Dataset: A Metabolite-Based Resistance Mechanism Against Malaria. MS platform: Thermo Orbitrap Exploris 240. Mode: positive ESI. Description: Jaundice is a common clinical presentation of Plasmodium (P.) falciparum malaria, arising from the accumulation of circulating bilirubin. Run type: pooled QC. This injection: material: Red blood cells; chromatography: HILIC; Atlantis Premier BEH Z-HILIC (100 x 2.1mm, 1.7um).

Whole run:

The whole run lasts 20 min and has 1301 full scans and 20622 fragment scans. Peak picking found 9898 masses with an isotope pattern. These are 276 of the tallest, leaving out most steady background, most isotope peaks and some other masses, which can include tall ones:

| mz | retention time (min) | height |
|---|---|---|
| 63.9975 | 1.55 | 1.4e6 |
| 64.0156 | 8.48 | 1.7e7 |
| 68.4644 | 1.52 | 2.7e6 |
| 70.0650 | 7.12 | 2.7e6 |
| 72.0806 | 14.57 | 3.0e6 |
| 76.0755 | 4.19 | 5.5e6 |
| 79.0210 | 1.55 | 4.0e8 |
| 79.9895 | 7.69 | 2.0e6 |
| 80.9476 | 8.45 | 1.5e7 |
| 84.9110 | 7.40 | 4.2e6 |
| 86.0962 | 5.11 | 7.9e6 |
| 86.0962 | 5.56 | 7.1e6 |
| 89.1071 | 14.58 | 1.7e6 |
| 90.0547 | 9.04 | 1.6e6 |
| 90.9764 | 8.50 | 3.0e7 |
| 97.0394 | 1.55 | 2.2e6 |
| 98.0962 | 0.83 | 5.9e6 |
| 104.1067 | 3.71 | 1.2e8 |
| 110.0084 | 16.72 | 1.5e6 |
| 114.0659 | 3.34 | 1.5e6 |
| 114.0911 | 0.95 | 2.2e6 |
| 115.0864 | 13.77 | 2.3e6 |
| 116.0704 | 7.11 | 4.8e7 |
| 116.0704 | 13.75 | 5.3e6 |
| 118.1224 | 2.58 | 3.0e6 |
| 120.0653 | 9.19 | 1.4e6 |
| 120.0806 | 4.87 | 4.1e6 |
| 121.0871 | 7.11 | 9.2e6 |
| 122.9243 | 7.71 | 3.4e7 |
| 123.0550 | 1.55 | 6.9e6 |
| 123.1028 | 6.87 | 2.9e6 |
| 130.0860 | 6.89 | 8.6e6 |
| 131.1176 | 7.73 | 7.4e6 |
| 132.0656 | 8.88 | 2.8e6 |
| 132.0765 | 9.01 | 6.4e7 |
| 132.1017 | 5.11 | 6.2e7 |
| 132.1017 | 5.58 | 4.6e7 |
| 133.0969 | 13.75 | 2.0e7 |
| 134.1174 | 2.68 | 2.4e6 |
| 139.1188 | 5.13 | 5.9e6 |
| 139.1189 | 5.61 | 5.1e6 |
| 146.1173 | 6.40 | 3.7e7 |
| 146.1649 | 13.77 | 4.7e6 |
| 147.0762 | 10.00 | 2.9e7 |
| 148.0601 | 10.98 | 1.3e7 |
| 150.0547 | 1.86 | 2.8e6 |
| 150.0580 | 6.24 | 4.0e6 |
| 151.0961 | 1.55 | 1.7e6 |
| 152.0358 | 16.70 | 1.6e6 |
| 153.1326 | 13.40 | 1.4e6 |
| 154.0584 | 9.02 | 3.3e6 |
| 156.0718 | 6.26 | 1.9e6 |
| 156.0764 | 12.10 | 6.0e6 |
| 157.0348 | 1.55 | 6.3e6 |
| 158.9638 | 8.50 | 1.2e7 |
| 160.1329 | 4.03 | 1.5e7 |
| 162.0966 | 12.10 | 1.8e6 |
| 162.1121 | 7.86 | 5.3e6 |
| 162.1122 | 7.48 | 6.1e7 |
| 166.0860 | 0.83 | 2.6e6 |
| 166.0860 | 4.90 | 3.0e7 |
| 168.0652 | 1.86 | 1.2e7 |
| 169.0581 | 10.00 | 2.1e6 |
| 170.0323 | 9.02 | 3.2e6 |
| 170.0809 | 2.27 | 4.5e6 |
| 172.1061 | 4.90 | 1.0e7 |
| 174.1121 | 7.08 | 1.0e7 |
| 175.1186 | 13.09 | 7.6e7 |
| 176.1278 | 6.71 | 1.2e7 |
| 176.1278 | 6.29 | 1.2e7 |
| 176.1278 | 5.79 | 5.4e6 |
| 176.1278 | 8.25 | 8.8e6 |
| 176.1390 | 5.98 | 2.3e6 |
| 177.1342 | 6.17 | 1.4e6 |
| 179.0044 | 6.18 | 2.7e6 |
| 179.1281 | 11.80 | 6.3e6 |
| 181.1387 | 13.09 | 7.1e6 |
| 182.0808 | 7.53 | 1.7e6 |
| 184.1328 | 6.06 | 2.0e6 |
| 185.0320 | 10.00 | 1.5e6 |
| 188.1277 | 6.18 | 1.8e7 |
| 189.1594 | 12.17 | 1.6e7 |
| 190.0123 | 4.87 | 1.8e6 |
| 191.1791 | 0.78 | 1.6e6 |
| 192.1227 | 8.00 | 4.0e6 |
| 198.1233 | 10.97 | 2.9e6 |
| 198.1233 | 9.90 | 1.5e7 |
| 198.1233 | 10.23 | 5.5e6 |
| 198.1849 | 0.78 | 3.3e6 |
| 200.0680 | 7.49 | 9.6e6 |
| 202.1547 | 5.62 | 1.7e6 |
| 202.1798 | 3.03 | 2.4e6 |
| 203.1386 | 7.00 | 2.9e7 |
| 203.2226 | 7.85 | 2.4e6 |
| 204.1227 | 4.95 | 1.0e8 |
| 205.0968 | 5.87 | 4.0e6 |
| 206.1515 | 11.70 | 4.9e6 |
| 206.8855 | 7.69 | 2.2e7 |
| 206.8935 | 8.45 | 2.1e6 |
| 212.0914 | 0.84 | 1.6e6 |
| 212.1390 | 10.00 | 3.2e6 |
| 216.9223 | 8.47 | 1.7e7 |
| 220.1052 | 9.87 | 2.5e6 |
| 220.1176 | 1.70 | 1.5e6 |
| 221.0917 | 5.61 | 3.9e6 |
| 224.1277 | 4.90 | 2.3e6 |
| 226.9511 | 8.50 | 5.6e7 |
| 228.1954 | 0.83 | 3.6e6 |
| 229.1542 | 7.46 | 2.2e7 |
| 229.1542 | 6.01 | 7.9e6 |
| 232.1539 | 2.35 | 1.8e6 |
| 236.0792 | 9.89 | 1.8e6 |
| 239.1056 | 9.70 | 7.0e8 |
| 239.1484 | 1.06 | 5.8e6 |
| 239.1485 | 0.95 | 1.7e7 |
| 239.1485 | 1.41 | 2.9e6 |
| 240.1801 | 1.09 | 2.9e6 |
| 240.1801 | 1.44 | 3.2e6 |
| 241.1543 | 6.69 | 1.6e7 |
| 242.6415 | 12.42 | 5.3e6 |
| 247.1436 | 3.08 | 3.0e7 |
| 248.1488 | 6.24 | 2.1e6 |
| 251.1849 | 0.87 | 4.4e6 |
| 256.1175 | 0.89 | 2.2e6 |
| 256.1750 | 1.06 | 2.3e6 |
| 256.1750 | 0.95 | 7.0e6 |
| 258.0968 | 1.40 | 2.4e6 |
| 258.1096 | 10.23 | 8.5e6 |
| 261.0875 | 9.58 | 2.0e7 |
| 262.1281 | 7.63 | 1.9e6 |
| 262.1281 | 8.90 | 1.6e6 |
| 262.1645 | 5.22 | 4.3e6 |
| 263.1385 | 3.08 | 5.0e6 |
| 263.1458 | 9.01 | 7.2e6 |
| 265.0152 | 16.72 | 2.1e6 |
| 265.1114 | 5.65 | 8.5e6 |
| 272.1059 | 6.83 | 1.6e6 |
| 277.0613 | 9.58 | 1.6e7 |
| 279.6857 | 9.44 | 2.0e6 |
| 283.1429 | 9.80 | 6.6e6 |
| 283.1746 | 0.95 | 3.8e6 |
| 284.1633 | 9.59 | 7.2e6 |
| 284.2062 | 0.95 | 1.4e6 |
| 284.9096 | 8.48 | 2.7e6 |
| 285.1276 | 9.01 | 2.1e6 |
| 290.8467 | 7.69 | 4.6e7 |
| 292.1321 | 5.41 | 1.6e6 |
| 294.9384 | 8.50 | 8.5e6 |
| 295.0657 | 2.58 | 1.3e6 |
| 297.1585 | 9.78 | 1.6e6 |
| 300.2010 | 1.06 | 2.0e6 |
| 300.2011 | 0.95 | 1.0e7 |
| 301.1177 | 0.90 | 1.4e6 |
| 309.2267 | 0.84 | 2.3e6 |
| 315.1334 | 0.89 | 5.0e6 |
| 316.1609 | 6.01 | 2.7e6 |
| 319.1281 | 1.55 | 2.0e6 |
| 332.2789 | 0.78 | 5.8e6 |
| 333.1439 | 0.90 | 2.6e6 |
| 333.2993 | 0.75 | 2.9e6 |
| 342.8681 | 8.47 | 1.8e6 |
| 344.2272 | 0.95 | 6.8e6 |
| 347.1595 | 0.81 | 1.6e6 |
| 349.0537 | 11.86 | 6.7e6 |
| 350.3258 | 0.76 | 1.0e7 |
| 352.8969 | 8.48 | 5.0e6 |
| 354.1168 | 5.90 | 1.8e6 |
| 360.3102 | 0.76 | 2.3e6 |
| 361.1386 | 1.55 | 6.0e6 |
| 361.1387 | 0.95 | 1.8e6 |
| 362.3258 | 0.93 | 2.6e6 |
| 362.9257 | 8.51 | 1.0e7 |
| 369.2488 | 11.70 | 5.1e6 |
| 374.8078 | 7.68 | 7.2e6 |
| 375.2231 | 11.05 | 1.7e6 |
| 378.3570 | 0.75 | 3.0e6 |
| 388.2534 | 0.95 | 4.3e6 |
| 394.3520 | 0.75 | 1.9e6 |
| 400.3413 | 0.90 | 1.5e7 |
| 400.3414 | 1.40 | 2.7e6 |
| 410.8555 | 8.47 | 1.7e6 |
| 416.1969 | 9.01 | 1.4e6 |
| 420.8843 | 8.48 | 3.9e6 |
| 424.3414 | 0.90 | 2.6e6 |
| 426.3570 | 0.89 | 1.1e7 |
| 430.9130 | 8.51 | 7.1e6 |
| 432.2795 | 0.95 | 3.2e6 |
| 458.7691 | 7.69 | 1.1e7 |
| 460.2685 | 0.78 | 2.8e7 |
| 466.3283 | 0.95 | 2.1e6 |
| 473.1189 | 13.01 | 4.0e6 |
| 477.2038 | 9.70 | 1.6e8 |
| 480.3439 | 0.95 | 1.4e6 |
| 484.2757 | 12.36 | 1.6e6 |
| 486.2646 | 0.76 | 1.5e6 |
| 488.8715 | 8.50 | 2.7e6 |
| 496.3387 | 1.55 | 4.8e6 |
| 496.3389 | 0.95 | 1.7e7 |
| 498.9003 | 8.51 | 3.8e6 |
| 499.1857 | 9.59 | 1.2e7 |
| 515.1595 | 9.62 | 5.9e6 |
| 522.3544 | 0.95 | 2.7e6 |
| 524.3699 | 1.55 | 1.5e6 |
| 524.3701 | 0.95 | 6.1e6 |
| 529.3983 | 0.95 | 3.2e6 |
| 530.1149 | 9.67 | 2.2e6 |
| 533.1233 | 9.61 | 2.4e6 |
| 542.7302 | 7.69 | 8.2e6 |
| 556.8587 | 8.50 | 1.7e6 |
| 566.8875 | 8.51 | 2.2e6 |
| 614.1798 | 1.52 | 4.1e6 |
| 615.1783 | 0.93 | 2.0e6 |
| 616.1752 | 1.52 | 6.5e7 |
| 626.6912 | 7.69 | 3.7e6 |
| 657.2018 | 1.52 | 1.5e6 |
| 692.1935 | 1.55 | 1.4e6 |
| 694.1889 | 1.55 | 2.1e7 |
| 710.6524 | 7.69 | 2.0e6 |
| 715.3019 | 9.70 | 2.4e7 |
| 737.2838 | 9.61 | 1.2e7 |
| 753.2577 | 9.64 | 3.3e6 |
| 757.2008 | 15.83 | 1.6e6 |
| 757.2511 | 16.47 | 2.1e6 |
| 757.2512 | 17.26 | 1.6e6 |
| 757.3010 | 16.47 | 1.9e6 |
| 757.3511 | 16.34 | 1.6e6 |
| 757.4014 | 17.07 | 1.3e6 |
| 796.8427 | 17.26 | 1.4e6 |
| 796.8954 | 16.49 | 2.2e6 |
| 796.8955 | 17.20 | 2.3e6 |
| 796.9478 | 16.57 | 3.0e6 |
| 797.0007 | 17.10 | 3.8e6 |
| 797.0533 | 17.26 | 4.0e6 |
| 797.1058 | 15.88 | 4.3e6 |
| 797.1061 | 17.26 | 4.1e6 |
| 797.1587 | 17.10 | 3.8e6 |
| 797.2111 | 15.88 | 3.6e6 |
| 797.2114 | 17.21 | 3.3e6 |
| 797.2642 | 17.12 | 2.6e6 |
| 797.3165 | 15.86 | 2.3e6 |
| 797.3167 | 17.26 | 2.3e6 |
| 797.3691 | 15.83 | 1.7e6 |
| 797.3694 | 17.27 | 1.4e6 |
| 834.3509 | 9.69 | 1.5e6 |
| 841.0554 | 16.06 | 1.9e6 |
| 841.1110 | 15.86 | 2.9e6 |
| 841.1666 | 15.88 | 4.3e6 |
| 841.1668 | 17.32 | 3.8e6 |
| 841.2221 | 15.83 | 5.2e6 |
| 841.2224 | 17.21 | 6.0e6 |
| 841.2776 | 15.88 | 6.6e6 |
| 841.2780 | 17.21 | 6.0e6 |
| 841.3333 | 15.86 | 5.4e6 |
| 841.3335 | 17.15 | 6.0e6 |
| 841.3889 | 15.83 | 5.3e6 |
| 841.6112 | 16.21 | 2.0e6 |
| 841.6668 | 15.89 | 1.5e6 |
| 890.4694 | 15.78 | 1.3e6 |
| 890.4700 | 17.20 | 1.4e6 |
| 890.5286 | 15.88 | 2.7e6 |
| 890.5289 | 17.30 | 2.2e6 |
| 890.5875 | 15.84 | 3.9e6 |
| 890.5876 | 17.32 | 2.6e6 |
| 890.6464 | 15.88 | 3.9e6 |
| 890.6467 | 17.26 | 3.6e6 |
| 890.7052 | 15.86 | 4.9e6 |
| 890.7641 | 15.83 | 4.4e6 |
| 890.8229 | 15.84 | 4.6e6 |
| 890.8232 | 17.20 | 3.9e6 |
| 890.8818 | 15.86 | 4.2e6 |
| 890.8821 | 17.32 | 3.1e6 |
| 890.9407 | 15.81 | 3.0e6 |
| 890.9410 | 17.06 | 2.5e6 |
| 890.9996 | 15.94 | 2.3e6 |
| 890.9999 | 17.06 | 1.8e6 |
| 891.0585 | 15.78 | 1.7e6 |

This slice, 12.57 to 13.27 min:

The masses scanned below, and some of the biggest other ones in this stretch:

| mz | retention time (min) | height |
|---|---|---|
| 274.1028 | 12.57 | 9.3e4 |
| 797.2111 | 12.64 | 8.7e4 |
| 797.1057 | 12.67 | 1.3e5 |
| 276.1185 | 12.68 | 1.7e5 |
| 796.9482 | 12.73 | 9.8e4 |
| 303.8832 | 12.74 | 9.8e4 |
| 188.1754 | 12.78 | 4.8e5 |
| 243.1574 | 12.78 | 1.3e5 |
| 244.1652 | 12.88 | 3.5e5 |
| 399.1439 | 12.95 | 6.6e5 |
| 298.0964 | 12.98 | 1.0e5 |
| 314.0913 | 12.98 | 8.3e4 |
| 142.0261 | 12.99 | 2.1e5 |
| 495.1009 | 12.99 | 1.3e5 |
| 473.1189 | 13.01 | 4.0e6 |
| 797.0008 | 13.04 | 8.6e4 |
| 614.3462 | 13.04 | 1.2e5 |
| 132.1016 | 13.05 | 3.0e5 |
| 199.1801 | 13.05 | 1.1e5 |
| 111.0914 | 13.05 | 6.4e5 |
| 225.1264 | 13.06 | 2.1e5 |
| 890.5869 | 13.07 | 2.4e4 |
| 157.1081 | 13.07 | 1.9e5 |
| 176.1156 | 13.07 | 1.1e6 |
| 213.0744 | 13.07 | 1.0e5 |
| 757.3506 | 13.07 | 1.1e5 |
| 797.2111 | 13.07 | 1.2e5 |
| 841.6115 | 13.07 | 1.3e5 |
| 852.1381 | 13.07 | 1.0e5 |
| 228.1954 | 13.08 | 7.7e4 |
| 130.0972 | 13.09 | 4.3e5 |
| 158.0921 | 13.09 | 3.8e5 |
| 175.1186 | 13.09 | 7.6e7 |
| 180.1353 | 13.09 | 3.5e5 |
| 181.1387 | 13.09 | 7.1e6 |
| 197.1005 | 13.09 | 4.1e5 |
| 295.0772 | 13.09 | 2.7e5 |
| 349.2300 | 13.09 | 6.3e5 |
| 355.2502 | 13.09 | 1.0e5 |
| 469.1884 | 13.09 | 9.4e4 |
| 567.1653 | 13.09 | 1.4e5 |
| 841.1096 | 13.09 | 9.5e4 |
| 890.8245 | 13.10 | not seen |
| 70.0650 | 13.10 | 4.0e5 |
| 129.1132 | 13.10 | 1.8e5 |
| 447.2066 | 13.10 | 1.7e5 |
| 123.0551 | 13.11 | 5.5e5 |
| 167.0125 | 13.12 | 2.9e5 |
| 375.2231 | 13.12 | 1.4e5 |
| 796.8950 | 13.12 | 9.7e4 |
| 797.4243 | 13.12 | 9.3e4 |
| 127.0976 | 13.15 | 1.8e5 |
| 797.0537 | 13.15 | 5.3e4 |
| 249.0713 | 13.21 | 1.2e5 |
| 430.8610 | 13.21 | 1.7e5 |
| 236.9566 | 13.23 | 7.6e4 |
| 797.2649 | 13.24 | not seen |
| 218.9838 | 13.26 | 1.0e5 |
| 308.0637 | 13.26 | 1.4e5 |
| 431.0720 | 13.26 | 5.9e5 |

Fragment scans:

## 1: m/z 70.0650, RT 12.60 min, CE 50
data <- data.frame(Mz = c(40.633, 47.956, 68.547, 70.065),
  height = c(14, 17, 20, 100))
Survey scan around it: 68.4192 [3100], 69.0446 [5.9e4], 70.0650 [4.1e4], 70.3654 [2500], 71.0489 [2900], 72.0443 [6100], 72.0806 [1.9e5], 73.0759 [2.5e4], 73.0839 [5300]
Ion formula C4H8N+; adduct and structure open. Another ion of the same compound would help confirm this.

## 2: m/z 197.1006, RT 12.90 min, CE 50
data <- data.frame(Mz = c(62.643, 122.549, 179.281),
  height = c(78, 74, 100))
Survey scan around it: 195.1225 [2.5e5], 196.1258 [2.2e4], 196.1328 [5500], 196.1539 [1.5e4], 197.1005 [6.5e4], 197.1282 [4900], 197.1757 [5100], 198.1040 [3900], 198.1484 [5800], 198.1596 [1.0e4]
Ion formula C6H14N4NaO2+; adduct and structure open. A better scan would help confirm this. Some main peaks are unassigned, so the spectrum may be mixed.

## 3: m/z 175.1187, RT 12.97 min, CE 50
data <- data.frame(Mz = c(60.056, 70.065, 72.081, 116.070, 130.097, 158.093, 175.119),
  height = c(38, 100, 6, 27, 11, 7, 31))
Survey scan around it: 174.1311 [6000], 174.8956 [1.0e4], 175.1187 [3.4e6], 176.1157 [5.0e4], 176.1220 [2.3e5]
Comes out with scan 2, and together they fit one molecule, C6H14N4O2, as [M+Na]+ there and [M+H]+ here. [M+H]+, C6H14N4O2, N=C(N)NCCCC(N)C(=O)O, Arginine [level 2].
Assigned peaks: 70.065 = C4H8N+ (loss of C2H7N3O2) | 72.081 = C4H10N+ (loss of C2H5N3O2) | 116.070 = C5H10NO2+ (piece *CCCC(N)C(=O)O) | 130.097 = C5H12N3O+ (loss of CH3NO) | 158.093 = C6H12N3O2+ (loss of NH3) | 175.119 = C6H15N4O2+ (precursor)

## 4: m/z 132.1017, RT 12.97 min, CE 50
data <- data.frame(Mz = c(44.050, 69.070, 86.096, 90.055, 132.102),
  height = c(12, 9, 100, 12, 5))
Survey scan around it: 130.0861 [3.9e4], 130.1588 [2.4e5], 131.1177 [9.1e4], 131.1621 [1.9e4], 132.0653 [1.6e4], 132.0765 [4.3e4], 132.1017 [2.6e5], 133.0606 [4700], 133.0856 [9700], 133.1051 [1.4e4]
Tentatively Leucine, CC(C)CC(N)C(=O)O or a related isomer (C6H13NO2, [M+H]+).
Structure candidates for C6H13NO2 [M+H]+, most likely first: Leucine, CC(C)CC(N)C(=O)O (0.29) | Isoleucine, CCC(C)C(N)C(=O)O (0.10) | something else (0.61)
Assigned peaks: 44.050 = C2H6N+ (loss of C4H8O2) | 69.070 = C5H9+ (loss of CH5NO2) | 86.096 = C5H12N+ (loss of CH2O2) | 90.055 = C3H8NO2+ (loss of C3H6) | 132.102 = C6H14NO2+ (precursor)

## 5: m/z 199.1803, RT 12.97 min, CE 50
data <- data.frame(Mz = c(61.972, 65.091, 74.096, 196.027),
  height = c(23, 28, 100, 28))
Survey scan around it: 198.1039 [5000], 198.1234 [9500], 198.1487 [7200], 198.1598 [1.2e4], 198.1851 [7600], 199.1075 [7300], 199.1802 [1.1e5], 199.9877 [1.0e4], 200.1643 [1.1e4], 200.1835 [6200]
Likely formula C11H22N2O ([M+H]+, ion C11H23N2O+). A better scan would help confirm this.
Structure candidates for C11H22N2O [M+H]+, most likely first: 3-cyclohexyl-1,1-diethylurea, CCN(CC)C(=O)NC1CCCCC1 (0.36) | something else (0.64)
Assigned peaks: 74.096 = C4H12N+ (loss of C7H11NO)

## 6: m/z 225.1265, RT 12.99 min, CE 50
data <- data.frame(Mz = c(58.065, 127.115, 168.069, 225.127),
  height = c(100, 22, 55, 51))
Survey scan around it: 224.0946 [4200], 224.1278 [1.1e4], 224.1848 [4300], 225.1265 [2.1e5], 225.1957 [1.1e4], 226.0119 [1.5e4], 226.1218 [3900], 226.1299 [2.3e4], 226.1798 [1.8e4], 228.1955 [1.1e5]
Likely formula C8H20N2O3S ([M+H]+, ion C8H21N2O3S+).
Assigned peaks: 58.065 = C3H8N+ (loss of C5H13NO3S) | 168.069 = C5H14NO3S+ (loss of C3H7N) | 225.127 = C8H21N2O3S+ (precursor)

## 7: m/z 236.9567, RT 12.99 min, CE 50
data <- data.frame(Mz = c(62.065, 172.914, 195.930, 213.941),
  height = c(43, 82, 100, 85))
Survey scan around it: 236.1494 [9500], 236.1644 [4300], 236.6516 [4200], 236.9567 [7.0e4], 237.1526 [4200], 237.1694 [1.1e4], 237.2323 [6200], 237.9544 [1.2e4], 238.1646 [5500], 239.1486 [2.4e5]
Likely inorganic or metal-containing ion.

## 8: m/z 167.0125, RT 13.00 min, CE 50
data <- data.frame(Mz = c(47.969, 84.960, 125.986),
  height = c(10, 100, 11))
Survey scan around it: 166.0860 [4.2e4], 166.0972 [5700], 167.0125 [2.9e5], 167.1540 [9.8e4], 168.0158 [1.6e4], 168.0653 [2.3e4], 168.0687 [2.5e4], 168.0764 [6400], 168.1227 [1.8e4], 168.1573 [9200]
Likely inorganic or metal-containing ion. A better scan would help confirm this.

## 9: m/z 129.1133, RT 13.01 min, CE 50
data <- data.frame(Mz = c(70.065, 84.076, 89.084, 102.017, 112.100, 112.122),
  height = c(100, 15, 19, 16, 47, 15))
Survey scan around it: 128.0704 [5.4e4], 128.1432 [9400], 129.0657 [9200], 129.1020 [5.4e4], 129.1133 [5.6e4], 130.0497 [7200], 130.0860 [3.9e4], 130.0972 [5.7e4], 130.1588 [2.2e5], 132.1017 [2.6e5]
Ion formula C5H13N4+; adduct and structure open. A better scan would help confirm this. The spectrum may be mixed.

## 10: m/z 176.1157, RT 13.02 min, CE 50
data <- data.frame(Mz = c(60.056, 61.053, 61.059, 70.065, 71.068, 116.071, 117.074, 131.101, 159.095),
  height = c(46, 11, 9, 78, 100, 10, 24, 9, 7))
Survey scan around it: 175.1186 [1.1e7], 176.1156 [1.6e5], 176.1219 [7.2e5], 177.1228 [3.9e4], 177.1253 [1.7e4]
Low-mass fragments fit 116.071 C5H10NO2+, 70.065 C4H8N+. Possible markers: 70.065 (proline immonium). The spectrum may be mixed.

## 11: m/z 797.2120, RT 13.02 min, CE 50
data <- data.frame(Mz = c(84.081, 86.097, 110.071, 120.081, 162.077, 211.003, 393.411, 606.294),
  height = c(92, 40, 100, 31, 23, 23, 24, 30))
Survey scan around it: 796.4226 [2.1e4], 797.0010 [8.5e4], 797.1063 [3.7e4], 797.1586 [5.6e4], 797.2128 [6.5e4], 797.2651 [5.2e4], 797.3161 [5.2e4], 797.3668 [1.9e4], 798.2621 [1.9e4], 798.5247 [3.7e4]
Low-mass fragments fit 162.077 C7H8N5+, 120.081 C8H10N+, 110.071 C5H8N3+, 86.097 C5H12N+, 84.081 C5H10N+. Possible markers: 120.081 (phenylalanine immonium), 110.071 (histidine immonium), 86.097 (leucine or isoleucine immonium). The spectrum may be mixed.

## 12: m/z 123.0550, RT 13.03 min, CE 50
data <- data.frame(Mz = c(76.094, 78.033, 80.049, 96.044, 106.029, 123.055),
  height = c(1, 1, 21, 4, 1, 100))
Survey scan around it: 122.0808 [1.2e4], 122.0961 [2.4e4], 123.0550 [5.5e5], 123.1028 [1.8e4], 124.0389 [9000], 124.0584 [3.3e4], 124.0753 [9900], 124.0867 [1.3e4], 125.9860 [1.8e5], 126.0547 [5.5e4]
[M+H]+ of C6H6N2O, probably Nicotinamide, NC(=O)c1cccnc1.
Structure candidates for C6H6N2O [M+H]+, most likely first: Nicotinamide, NC(=O)c1cccnc1 (0.71) | something else (0.29)
Assigned peaks: 78.033 = C5H4N+ (loss of CH3NO) | 80.049 = C5H6N+ (loss of HNCO) | 96.044 = C5H6NO+ (loss of HCN) | 106.029 = C6H4NO+ (loss of NH3) | 123.055 = C6H7N2O+ (precursor)

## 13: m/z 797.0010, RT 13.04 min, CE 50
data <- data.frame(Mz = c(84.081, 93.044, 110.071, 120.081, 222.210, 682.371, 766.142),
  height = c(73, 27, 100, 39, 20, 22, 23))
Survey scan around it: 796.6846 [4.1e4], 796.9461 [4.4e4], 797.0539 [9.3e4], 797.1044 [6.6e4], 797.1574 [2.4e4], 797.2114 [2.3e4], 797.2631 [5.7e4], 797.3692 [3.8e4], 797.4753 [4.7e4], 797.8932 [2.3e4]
Low-mass fragments fit 120.081 C8H10N+, 110.071 C5H8N3+, 84.081 C5H10N+. Possible markers: 120.081 (phenylalanine immonium), 110.071 (histidine immonium), 84.081 (lysine or pipecolate immonium).

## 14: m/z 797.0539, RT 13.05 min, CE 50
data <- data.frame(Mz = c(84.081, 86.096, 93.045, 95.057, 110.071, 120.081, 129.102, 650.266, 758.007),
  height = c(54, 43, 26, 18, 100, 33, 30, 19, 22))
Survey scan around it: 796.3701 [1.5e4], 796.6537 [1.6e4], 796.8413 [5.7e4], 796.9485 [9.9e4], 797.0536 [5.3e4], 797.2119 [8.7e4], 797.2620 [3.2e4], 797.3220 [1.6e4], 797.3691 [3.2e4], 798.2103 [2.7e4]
Low-mass fragments fit 129.102 C6H13N2O+, 120.081 C8H10N+, 110.071 C5H8N3+, 93.045 C5H5N2+, 86.096 C5H12N+, 84.081 C5H10N+. Possible markers: 120.081 (phenylalanine immonium), 110.071 (histidine immonium), 86.096 (leucine or isoleucine immonium). The spectrum may be mixed.

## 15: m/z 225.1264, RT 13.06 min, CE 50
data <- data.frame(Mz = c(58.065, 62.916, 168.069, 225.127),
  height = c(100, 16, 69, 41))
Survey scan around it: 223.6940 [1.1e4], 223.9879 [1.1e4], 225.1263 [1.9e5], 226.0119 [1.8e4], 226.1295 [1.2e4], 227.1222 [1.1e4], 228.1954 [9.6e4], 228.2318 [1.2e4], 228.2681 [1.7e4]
Likely formula C8H20N2O3S ([M+H]+, ion C8H21N2O3S+).
Assigned peaks: 58.065 = C3H8N+ (loss of C5H13NO3S) | 168.069 = C5H14NO3S+ (loss of C3H7N) | 225.127 = C8H21N2O3S+ (precursor)

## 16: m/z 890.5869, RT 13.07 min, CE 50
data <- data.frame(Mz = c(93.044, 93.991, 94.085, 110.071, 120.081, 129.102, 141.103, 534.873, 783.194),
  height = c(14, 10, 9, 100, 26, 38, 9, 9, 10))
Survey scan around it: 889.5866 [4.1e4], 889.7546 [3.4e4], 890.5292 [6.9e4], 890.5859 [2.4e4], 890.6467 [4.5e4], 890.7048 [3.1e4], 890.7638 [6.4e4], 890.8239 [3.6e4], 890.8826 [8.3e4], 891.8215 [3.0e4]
Low-mass fragments fit 129.102 C6H13N2O+, 120.081 C8H10N+, 110.071 C5H8N3+, 93.044 C5H5N2+. Possible markers: 120.081 (phenylalanine immonium), 110.071 (histidine immonium). The spectrum may be mixed.

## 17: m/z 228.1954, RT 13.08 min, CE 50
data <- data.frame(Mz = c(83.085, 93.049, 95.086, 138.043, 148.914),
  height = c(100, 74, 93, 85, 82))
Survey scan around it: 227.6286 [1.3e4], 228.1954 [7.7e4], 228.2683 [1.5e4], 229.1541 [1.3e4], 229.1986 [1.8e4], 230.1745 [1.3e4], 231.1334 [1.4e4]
Ion formula C13H26NO2+; adduct and structure open. Some main peaks are unassigned, so the spectrum may be mixed.

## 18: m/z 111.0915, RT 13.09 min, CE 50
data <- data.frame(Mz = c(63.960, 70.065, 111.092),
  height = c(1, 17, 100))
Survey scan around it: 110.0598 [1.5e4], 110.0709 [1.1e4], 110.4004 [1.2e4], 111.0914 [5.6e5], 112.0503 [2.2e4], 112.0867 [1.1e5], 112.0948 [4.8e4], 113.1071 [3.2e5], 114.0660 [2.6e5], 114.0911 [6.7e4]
Ion formula C6H11N2+; adduct and structure open. A better scan would help confirm this.
Assigned peaks: 70.065 = C4H8N+ (loss of C2H3N) | 111.092 = C6H11N2+ (precursor)

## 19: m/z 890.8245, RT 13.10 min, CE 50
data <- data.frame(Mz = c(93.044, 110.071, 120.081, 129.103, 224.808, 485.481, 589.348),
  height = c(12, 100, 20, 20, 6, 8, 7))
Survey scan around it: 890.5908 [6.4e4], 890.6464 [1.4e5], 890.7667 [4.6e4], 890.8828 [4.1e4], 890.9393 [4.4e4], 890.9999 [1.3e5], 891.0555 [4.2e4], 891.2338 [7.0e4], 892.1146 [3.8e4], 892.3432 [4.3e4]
Low-mass fragments fit 129.103 C6H13N2O+, 110.071 C5H8N3+, 93.044 C5H5N2+. Possible markers: 110.071 (histidine immonium).

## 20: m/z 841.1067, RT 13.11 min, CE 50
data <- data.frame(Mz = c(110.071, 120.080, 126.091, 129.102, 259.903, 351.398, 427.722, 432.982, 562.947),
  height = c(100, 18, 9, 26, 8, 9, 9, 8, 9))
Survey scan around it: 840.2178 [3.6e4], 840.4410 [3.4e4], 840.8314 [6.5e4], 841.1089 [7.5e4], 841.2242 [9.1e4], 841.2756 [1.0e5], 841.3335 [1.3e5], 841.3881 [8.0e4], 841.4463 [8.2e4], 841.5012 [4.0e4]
Low-mass fragments fit 129.102 C6H13N2O+, 126.091 C7H12NO+, 110.071 C5H8N3+. Possible markers: 110.071 (histidine immonium). The spectrum may be mixed.

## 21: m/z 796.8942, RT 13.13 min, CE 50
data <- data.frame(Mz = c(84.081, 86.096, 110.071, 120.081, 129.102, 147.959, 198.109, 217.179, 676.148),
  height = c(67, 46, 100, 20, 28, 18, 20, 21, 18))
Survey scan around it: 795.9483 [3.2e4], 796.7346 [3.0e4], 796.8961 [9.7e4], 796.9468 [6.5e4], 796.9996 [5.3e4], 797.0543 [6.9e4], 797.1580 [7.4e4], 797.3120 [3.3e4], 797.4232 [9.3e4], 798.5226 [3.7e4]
Low-mass fragments fit 120.081 C8H10N+, 110.071 C5H8N3+, 86.096 C5H12N+, 84.081 C5H10N+. Possible markers: 120.081 (phenylalanine immonium), 110.071 (histidine immonium), 86.096 (leucine or isoleucine immonium). The spectrum may be mixed.

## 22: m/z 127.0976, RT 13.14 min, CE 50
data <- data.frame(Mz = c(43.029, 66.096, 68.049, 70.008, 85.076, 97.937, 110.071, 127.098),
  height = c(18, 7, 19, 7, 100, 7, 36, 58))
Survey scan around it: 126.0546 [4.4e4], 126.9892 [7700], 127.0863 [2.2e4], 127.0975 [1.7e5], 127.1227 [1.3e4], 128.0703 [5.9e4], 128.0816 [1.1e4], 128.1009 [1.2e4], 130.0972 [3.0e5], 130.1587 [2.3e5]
Likely formula C5H10N4 ([M+H]+, ion C5H11N4+).
Structure candidates for C5H10N4 [M+H]+, most likely first: 2-(3-cyanopropyl)guanidine, N#CCCCN=C(N)N (0.50) | CC1CC=NN1C(=N)N (in silico) (0.03) | something else (0.47)
Assigned peaks: 68.049 = C4H6N+ (loss of CH5N3) | 85.076 = C4H9N2+ (loss of CH2N2) | 110.071 = C5H8N3+ (loss of NH3) | 127.098 = C5H11N4+ (precursor)

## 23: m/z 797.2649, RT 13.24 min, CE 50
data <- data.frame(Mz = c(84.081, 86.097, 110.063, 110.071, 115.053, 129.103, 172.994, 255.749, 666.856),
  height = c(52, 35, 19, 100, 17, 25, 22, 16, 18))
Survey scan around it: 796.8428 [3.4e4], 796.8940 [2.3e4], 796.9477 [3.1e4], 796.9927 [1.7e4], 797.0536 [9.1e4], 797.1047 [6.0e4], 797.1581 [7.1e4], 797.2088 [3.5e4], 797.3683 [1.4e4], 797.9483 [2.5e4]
Low-mass fragments fit 110.071 C5H8N3+, 86.097 C5H12N+, 84.081 C5H10N+. Possible markers: 110.071 (histidine immonium), 86.097 (leucine or isoleucine immonium), 84.081 (lysine or pipecolate immonium).

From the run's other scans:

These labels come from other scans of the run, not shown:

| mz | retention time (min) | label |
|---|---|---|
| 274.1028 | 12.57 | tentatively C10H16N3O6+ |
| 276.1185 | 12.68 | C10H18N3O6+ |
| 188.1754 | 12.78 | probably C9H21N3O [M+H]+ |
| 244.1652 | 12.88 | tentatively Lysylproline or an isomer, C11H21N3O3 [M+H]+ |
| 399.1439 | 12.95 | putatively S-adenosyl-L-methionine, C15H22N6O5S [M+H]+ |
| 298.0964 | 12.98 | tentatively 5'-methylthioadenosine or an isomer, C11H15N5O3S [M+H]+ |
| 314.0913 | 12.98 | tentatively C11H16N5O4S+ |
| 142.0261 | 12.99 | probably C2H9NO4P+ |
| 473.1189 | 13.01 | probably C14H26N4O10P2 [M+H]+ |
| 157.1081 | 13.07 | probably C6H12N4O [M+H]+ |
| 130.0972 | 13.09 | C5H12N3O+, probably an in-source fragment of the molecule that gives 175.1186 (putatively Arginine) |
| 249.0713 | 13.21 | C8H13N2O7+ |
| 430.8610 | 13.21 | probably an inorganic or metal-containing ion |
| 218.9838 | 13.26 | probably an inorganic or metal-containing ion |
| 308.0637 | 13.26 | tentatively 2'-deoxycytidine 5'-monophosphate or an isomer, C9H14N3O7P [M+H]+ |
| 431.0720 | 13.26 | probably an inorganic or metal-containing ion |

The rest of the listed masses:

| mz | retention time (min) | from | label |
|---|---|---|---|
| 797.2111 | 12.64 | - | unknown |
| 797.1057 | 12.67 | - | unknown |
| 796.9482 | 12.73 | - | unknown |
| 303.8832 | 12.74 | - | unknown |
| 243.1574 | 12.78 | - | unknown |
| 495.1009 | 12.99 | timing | probably [M+Na]+ of the molecule that gives 473.1189 (C14H26N4O10P2) |
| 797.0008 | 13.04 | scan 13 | unknown |
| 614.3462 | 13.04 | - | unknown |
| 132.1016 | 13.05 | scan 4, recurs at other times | tentatively Leucine or an isomer, C6H13NO2 [M+H]+ (perhaps background, or a peak's tail) |
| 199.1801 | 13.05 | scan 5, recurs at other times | probably C11H22N2O [M+H]+ (perhaps background, or a peak's tail) |
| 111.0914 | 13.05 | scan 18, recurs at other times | probably C6H11N2+ (perhaps background, or a peak's tail) |
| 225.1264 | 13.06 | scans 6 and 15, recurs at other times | probably C8H20N2O3S [M+H]+ (perhaps background, or a peak's tail) |
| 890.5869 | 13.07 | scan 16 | unknown |
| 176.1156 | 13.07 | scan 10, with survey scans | probably an isotope peak of 175.1186 |
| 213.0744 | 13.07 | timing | probably [M+K]+ of the molecule that gives 175.1186 (putatively Arginine) |
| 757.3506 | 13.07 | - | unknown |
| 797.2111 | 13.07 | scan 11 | unknown |
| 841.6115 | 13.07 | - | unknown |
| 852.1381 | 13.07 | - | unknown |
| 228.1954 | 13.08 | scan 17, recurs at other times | probably C13H26NO2+ (the spectrum may be mixed) (perhaps background, or a peak's tail) |
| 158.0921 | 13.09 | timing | probably [M+H-NH3]+ of the molecule that gives 175.1186 (putatively Arginine) |
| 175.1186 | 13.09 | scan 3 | putatively Arginine, C6H14N4O2 [M+H]+ |
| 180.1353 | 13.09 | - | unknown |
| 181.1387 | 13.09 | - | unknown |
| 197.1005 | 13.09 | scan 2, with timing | probably [M+Na]+ of the molecule that gives 175.1186 (putatively Arginine) |
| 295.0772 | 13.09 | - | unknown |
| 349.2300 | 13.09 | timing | probably [2M+H]+ of the molecule that gives 175.1186 (putatively Arginine) |
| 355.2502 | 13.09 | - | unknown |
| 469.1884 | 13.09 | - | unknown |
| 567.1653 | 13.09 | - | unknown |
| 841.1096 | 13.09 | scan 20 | unknown |
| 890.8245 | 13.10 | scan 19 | unknown |
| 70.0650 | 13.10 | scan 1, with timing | C4H8N+, probably an in-source fragment of the molecule that gives 175.1186 (putatively Arginine) |
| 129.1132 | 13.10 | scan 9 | probably C5H13N4+ (the spectrum may be mixed) |
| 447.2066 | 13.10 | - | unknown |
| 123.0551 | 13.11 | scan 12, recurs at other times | likely Nicotinamide, C6H6N2O [M+H]+ (perhaps background, or a peak's tail) |
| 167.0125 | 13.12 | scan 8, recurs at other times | probably an inorganic or metal-containing ion (perhaps background, or a peak's tail) |
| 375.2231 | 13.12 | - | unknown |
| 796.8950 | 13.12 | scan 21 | unknown |
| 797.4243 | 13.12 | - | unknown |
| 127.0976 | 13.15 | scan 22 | probably C5H10N4 [M+H]+ |
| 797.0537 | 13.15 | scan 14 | unknown |
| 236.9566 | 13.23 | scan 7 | probably an inorganic or metal-containing ion |
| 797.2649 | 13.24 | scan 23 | unknown |

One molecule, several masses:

- At 13.01 min, 2 masses probably come from one molecule, C14H26N4O10P2: 473.1189 [M+H]+ and 495.1009 [M+Na]+.
- At 13.09 min, 7 masses probably come from one molecule, putatively Arginine (C6H14N4O2): 175.1186 [M+H]+, 197.1005 [M+Na]+, 213.0744 [M+K]+, 349.2300 [2M+H]+, 158.0921 [M+H-NH3]+, 70.0650 fragment and 130.0972 fragment.